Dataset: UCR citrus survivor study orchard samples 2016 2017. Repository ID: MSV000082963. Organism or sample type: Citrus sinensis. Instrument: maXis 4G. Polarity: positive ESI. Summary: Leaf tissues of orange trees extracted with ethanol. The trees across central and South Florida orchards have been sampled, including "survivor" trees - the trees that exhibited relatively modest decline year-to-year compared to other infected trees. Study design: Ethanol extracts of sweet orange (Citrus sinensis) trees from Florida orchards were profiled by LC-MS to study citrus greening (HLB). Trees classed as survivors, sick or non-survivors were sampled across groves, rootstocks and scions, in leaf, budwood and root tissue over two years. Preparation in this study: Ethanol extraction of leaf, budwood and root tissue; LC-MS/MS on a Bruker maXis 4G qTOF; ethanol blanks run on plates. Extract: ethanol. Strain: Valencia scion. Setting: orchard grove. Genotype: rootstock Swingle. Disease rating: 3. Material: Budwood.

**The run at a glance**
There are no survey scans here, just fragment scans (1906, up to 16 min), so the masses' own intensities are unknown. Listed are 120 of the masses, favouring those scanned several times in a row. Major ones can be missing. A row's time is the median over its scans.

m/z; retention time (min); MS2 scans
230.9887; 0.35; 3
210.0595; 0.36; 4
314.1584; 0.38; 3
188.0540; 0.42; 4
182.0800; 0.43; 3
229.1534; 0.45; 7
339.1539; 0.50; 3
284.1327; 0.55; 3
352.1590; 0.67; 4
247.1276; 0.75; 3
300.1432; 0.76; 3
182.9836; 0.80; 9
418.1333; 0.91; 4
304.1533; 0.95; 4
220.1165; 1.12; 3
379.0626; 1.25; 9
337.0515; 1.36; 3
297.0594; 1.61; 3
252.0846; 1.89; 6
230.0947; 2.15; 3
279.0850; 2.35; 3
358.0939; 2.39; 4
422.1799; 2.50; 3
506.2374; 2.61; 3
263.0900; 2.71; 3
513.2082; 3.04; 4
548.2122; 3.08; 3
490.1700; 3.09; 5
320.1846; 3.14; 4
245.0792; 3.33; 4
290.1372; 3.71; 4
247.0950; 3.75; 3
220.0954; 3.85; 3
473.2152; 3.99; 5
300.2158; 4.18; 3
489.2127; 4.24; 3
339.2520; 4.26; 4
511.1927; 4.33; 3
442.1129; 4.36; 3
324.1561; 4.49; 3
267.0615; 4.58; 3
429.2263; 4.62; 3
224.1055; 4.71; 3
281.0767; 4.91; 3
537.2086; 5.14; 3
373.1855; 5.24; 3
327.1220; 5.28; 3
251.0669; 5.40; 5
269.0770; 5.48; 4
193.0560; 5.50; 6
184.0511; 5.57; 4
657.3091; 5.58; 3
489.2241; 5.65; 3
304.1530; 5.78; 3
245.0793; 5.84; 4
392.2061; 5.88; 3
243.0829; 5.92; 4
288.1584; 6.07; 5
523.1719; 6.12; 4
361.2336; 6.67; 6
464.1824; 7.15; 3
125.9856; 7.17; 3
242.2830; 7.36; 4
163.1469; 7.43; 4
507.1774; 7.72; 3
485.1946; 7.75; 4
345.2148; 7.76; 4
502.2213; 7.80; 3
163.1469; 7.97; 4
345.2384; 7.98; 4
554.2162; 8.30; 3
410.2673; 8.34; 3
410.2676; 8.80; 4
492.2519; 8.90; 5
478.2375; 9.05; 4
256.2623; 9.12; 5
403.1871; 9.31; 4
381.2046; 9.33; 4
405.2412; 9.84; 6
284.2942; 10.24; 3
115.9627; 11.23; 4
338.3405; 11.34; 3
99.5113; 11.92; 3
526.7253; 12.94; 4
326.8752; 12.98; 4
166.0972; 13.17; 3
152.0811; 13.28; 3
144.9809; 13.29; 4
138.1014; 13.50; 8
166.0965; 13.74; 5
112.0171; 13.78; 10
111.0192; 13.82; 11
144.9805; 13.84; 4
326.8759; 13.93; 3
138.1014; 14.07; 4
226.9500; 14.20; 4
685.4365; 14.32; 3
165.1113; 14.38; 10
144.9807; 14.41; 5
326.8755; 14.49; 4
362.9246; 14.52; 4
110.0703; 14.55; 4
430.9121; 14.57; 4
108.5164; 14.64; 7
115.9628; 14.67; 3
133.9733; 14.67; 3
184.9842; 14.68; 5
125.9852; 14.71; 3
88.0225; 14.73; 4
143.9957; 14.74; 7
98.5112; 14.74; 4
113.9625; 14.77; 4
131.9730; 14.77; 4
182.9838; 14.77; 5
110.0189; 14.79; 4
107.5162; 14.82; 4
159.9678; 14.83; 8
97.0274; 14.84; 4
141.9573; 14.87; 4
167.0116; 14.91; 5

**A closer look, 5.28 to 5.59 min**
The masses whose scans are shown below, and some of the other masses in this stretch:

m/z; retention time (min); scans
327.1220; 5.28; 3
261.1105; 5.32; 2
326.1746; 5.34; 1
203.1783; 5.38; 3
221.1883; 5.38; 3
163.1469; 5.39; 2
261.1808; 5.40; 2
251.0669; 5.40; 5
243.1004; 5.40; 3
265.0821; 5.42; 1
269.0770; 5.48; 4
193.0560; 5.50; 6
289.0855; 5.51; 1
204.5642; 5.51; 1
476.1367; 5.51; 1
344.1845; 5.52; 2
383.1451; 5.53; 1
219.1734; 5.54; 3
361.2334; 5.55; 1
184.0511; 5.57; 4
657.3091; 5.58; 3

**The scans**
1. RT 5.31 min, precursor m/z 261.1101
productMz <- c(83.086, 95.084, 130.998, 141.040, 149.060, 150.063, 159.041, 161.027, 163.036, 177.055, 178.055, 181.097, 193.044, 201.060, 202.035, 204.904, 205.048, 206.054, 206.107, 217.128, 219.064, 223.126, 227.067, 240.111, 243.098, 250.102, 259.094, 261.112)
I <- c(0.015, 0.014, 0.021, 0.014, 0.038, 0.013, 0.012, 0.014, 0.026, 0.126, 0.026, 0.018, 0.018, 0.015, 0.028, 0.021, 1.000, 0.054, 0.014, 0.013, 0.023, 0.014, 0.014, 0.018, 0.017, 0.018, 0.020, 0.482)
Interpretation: Ion C15H17O4+, likely [M+H]+ of C15H16O4; structure open. Class: Coumarins and derivatives.
Peaks: 261.112 = C15H17O4+ precursor; 205.048 = C11H9O4+ loss of C4H8

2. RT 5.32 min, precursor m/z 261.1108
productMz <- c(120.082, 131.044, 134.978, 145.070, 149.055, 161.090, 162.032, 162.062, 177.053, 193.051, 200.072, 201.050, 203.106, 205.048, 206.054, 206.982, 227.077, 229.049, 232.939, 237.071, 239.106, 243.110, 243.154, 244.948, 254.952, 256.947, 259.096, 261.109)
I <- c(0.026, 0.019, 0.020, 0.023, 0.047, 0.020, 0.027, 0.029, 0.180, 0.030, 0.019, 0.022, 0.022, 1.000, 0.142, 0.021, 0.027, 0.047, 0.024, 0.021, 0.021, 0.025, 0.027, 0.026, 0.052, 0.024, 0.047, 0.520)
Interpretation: Ion C15H17O4+, likely [M+H]+ of C15H16O4; structure open. This scan alone may not settle the call.
Peaks: 261.109 = C15H17O4+ precursor; 205.048 = C11H9O4+ loss of C4H8; 177.053 = C10H9O3+ loss of C5H8O

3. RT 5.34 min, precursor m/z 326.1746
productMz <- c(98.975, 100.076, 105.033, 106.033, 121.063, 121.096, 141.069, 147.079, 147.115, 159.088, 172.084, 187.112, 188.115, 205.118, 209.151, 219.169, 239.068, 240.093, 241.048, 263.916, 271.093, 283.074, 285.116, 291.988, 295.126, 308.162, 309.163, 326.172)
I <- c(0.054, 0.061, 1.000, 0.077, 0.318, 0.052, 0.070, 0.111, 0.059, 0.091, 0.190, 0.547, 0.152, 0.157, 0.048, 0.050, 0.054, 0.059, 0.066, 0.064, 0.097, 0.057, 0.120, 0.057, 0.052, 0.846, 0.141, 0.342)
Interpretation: Ion C20H24NO3+, likely [M+H]+ of C20H23NO3; structure open.
Peaks: 326.172 = C20H24NO3+ precursor; 308.162 = C20H22NO2+ loss of H2O; 239.068 = C15H11O3+ loss of C5H13N; 187.112 = C13H15O+; 147.115 = C11H15+; 147.079 = C10H11O+; 141.069 = C11H9+; 121.063 = C8H9O+; 105.033 = C7H5O+; 100.076 = C5H10NO+

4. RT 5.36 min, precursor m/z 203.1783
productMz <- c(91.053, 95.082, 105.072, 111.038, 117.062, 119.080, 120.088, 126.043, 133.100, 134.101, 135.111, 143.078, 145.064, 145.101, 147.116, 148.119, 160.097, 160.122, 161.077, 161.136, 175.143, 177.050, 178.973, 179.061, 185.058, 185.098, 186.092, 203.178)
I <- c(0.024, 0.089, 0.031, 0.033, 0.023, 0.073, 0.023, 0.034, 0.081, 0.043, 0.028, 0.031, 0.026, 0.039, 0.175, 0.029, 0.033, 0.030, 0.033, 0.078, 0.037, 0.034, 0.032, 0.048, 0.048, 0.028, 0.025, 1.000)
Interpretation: Composition C15H23+; not identified further.

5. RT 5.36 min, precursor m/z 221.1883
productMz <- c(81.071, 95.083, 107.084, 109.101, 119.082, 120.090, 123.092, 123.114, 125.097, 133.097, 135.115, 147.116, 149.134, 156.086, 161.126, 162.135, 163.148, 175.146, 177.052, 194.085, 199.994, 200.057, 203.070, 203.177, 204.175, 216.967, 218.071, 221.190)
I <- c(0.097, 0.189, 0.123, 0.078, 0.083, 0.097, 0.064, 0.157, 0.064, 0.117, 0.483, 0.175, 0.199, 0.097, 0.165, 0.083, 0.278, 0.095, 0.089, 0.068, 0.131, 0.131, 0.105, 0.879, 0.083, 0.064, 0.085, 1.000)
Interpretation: Composition C15H25O+; not identified further.
Peaks: 221.190 = C15H25O+ precursor; 203.177 = C15H23+ loss of H2O; 175.146 = C13H19+ loss of C2H6O; 163.148 = C12H19+ loss of C3H6O; 147.116 = C11H15+ loss of C4H10O; 135.115 = C10H15+ loss of C5H10O; 109.101 = C8H13+; 107.084 = C8H11+; 95.083 = C7H11+

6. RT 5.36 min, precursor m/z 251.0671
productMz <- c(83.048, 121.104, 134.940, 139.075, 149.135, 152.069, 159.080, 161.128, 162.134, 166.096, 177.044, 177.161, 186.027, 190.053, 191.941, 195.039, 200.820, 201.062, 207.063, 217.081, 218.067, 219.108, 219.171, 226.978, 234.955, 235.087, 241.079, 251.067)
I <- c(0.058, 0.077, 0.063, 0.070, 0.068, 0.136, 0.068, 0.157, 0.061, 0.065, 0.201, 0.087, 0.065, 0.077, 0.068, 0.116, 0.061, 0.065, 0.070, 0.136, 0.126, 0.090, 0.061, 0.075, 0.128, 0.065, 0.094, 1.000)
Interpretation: Ion formula probably C14H12NaO3+. This scan alone may not settle the call.

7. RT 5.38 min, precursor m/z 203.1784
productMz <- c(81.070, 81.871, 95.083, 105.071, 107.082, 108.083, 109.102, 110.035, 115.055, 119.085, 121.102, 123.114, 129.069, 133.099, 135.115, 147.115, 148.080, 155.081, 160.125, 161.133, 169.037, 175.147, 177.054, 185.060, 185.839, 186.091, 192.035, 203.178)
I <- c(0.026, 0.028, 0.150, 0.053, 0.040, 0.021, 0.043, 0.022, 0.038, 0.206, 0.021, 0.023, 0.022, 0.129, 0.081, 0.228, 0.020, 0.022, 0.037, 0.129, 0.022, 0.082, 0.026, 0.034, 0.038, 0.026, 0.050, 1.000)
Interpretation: Composition C15H23+; not identified further. This scan alone may not settle the call.
Peaks: 203.178 = C15H23+ precursor; 175.147 = C13H19+ loss of C2H4; 147.115 = C11H15+ loss of C4H8; 135.115 = C10H15+ loss of C5H8; 133.099 = C10H13+ loss of C5H10; 119.085 = C9H11+ loss of C6H12; 109.102 = C8H13+ loss of C7H10; 81.070 = C6H9+

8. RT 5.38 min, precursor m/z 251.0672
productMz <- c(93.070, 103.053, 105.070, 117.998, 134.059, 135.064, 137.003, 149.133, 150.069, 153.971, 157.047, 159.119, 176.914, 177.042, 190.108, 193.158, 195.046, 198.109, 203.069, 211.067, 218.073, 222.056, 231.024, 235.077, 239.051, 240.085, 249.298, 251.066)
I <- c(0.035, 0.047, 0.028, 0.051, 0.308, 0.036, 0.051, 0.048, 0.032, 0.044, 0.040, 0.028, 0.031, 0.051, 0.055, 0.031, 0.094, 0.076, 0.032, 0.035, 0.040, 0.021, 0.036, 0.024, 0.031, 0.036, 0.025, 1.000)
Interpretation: Ion formula probably C14H12NaO3+. This scan alone may not settle the call.

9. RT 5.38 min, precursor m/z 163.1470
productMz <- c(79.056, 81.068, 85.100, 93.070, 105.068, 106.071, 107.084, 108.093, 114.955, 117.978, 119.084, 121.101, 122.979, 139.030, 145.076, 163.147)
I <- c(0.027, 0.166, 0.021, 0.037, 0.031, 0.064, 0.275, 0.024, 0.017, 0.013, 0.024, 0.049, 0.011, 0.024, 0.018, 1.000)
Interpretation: Composition C12H19+; not identified further.
Peaks: 163.147 = C12H19+ precursor; 121.101 = C9H13+ loss of C3H6; 119.084 = C9H11+ loss of C3H8; 107.084 = C8H11+ loss of C4H8; 105.068 = C8H9+ loss of C4H10; 93.070 = C7H9+ loss of C5H10; 85.100 = C6H13+ loss of C6H6

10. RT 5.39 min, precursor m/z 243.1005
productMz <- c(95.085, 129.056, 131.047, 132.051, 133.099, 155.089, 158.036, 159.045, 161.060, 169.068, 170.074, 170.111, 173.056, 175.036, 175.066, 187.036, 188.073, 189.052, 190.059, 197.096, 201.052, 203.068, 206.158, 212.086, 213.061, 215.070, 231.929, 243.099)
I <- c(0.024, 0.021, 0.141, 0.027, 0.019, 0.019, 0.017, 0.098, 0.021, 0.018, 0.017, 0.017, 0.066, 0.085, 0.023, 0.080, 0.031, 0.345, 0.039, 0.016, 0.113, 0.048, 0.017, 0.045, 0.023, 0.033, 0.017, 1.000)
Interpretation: Composition C15H15O3+; not identified further. Class: Coumarins and derivatives.
Peaks: 243.099 = C15H15O3+ precursor; 215.070 = C13H11O3+ loss of C2H4; 203.068 = C12H11O3+ loss of C3H4; 201.052 = C12H9O3+ loss of C3H6; 197.096 = C14H13O+ loss of CH2O2; 189.052 = C11H9O3+ loss of C4H6; 175.036 = C10H7O3+ loss of C5H8; 161.060 = C10H9O2+ loss of C5H6O; 131.047 = C9H7O+; 95.085 = C7H11+

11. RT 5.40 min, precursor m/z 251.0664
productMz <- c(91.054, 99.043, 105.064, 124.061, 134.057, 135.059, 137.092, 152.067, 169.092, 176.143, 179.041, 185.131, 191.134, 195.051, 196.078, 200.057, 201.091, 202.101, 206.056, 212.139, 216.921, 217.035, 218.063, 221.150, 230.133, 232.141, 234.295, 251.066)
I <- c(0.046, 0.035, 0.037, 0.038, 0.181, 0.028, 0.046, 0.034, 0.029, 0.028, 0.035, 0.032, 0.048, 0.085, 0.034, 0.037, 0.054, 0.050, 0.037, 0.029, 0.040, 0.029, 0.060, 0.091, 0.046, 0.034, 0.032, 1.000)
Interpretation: Ion formula probably C14H12NaO3+. This scan alone may not settle the call.

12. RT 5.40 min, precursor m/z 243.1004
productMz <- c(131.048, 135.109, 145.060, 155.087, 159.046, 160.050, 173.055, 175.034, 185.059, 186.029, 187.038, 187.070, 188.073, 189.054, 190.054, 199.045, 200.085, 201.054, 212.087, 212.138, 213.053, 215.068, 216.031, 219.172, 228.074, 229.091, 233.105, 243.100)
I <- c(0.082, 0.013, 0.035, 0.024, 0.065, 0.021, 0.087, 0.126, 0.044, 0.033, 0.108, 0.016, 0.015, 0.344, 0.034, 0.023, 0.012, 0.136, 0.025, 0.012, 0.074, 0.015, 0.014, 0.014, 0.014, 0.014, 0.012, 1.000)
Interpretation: Composition C15H15O3+; not identified further. Class: Coumarins and derivatives.
Peaks: 243.100 = C15H15O3+ precursor; 215.068 = C13H11O3+ loss of C2H4; 213.053 = C13H9O3+ loss of C2H6; 201.054 = C12H9O3+ loss of C3H6; 189.054 = C11H9O3+ loss of C4H6; 187.038 = C11H7O3+ loss of C4H8; 185.059 = C12H9O2+ loss of C3H6O; 131.048 = C9H7O+

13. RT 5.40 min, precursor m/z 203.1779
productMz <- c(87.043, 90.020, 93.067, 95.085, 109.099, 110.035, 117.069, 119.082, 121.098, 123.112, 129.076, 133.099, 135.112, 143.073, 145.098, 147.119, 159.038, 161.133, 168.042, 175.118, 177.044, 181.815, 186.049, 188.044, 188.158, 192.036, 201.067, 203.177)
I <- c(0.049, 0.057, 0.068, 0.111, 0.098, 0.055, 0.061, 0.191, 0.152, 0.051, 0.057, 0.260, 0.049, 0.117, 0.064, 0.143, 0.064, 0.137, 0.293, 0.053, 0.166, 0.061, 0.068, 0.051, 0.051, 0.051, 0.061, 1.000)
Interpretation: Composition C15H23+; not identified further. This scan alone may not settle the call.

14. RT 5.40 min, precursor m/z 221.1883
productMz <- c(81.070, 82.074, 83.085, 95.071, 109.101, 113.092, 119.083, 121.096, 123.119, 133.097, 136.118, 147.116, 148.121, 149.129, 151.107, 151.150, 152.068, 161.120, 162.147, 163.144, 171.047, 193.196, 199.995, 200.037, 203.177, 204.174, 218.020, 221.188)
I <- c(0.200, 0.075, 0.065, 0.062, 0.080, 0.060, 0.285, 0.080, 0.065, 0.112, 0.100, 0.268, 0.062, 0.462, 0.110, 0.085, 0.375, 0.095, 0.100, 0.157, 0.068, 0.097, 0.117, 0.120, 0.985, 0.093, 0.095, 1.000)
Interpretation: Ion formula probably C15H25O+.

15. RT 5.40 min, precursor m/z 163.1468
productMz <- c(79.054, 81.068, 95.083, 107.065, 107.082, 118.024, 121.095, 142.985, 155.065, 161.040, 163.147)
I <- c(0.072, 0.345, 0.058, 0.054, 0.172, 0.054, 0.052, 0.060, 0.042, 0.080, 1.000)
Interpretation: Composition C12H19+; not identified further. This scan alone may not settle the call.

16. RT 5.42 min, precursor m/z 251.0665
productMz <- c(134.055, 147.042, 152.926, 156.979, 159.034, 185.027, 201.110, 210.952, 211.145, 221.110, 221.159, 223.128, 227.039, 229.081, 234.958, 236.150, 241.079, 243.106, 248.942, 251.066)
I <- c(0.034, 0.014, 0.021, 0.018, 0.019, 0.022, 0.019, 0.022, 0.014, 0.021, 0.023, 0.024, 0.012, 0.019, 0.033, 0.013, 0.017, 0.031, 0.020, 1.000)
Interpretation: Ion formula probably C14H12NaO3+. This scan alone may not settle the call.

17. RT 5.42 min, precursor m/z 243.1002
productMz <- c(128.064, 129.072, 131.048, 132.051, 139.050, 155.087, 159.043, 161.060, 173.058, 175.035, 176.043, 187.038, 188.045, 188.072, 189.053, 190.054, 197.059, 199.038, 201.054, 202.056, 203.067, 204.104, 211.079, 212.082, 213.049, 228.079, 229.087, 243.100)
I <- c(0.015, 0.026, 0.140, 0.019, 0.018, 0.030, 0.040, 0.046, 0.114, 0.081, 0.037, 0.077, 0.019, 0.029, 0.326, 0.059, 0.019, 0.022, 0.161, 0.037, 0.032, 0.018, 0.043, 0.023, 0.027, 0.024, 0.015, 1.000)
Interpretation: Composition C15H15O3+; not identified further. Class: Coumarins and derivatives.
Peaks: 243.100 = C15H15O3+ precursor; 203.067 = C12H11O3+ loss of C3H4; 201.054 = C12H9O3+ loss of C3H6; 199.038 = C12H7O3+ loss of C3H8; 197.059 = C13H9O2+ loss of C2H6O; 189.053 = C11H9O3+ loss of C4H6; 187.038 = C11H7O3+ loss of C4H8; 173.058 = C11H9O2+ loss of C4H6O; 161.060 = C10H9O2+ loss of C5H6O; 159.043 = C10H7O2+ loss of C5H8O; 131.048 = C9H7O+

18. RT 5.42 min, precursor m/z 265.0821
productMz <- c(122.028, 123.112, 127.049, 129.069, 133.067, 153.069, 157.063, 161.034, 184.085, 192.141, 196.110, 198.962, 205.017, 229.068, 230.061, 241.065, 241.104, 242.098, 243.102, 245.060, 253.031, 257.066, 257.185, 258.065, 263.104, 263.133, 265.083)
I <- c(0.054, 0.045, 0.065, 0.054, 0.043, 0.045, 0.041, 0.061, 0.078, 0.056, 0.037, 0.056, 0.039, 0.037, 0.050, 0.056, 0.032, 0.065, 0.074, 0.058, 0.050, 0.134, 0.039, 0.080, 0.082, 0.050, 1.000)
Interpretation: Composition C15H14NaO3+; not identified further. Another ion of the same compound would help confirm this.

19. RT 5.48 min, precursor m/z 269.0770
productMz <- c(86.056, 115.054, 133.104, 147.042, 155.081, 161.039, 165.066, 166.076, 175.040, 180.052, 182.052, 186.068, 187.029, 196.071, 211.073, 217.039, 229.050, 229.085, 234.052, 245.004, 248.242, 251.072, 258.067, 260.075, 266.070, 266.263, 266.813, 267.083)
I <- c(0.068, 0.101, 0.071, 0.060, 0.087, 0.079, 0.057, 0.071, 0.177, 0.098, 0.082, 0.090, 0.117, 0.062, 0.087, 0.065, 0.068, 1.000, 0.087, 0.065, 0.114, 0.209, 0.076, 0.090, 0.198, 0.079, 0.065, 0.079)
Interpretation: Ion formula probably C14H14NaO4+. This scan alone may not settle the call.
Peaks: 229.085 = C14H13O3+ loss of HNaO; 147.042 = C9H7O2+; 115.054 = C9H7+

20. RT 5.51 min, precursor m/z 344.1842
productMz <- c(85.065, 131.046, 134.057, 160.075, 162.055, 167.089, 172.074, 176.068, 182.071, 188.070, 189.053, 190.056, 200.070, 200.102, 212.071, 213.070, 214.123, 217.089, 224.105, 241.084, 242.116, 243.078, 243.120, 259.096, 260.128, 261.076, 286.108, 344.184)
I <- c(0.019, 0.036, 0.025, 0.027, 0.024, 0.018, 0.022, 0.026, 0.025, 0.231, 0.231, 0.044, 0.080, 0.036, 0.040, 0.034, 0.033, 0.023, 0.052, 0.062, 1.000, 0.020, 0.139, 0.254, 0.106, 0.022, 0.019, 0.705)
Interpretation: Composition C20H26NO4+; not identified further. Class: Quinolines and derivatives.
Peaks: 344.184 = C20H26NO4+ precursor; 260.128 = C15H18NO3+ loss of C5H8O; 259.096 = C15H15O4+ loss of C5H11N; 242.116 = C15H16NO2+; 241.084 = C15H13O3+; 224.105 = C15H14NO+; 200.070 = C12H10NO2+; 189.053 = C11H9O3+; 188.070 = C11H10NO2+

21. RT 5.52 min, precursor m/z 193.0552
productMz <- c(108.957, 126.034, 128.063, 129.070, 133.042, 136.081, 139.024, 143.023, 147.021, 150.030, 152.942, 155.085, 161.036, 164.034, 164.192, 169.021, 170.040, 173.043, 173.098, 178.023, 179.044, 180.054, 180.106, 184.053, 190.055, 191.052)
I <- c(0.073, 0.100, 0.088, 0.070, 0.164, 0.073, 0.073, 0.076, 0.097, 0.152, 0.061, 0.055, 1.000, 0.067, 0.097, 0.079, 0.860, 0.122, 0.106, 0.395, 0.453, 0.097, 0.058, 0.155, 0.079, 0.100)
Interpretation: Reads as calcium adduct ion (CaC6H17O2S+).

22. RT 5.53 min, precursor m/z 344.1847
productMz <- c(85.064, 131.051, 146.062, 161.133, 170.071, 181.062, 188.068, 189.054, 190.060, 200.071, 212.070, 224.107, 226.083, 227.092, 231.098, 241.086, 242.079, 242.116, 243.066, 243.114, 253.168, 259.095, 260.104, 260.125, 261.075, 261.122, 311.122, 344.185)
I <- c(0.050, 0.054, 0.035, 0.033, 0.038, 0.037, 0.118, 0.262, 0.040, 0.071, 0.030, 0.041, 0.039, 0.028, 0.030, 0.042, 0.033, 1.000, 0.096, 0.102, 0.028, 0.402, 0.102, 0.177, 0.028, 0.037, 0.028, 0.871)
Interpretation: Composition C20H26NO4+; not identified further. Class: Quinolines and derivatives.
Peaks: 344.185 = C20H26NO4+ precursor; 260.125 = C15H18NO3+ loss of C5H8O; 260.104 = C18H14NO+; 259.095 = C15H15O4+ loss of C5H11N; 243.114 = C19H15+; 242.116 = C15H16NO2+; 224.107 = C15H14NO+; 200.071 = C12H10NO2+; 189.054 = C11H9O3+; 188.068 = C11H10NO2+; 85.064 = C5H9O+

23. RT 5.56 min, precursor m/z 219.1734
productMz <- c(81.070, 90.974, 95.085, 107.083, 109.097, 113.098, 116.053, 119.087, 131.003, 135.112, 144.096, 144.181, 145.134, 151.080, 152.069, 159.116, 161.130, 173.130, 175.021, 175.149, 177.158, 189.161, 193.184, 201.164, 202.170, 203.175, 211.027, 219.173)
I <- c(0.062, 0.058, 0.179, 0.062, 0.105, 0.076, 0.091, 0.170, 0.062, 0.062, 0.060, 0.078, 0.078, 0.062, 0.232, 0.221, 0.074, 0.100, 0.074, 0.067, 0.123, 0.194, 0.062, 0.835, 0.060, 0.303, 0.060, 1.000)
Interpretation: Composition C15H23O+; not identified further.
Peaks: 219.173 = C15H23O+ precursor; 201.164 = C15H21+ loss of H2O; 189.161 = C14H21+ loss of CH2O; 161.130 = C12H17+ loss of C3H6O; 159.116 = C12H15+ loss of C3H8O; 107.083 = C8H11+; 95.085 = C7H11+; 81.070 = C6H9+

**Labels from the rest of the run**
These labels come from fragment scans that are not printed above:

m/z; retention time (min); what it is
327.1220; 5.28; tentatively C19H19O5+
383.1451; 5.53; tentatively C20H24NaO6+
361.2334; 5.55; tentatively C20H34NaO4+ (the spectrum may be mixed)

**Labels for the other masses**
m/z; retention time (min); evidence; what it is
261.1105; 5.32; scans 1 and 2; probably C15H16O4 [M+H]+
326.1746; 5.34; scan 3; probably C20H23NO3 [M+H]+
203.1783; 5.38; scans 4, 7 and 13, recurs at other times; probably C15H23+ (perhaps background, or a peak's tail)
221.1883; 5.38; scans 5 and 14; C15H25O+
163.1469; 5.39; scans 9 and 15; C12H19+
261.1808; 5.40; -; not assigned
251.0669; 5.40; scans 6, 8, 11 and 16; tentatively C14H12NaO3+
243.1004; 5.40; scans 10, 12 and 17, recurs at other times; C15H15O3+ (perhaps background, or a peak's tail)
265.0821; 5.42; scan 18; probably C15H14NaO3+
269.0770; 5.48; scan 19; tentatively C14H14NaO4+
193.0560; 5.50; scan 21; probably a calcium adduct ion
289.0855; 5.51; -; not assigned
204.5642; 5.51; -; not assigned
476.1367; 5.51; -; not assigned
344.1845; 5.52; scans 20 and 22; C20H26NO4+
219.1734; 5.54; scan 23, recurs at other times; C15H23O+ (perhaps background, or a peak's tail)
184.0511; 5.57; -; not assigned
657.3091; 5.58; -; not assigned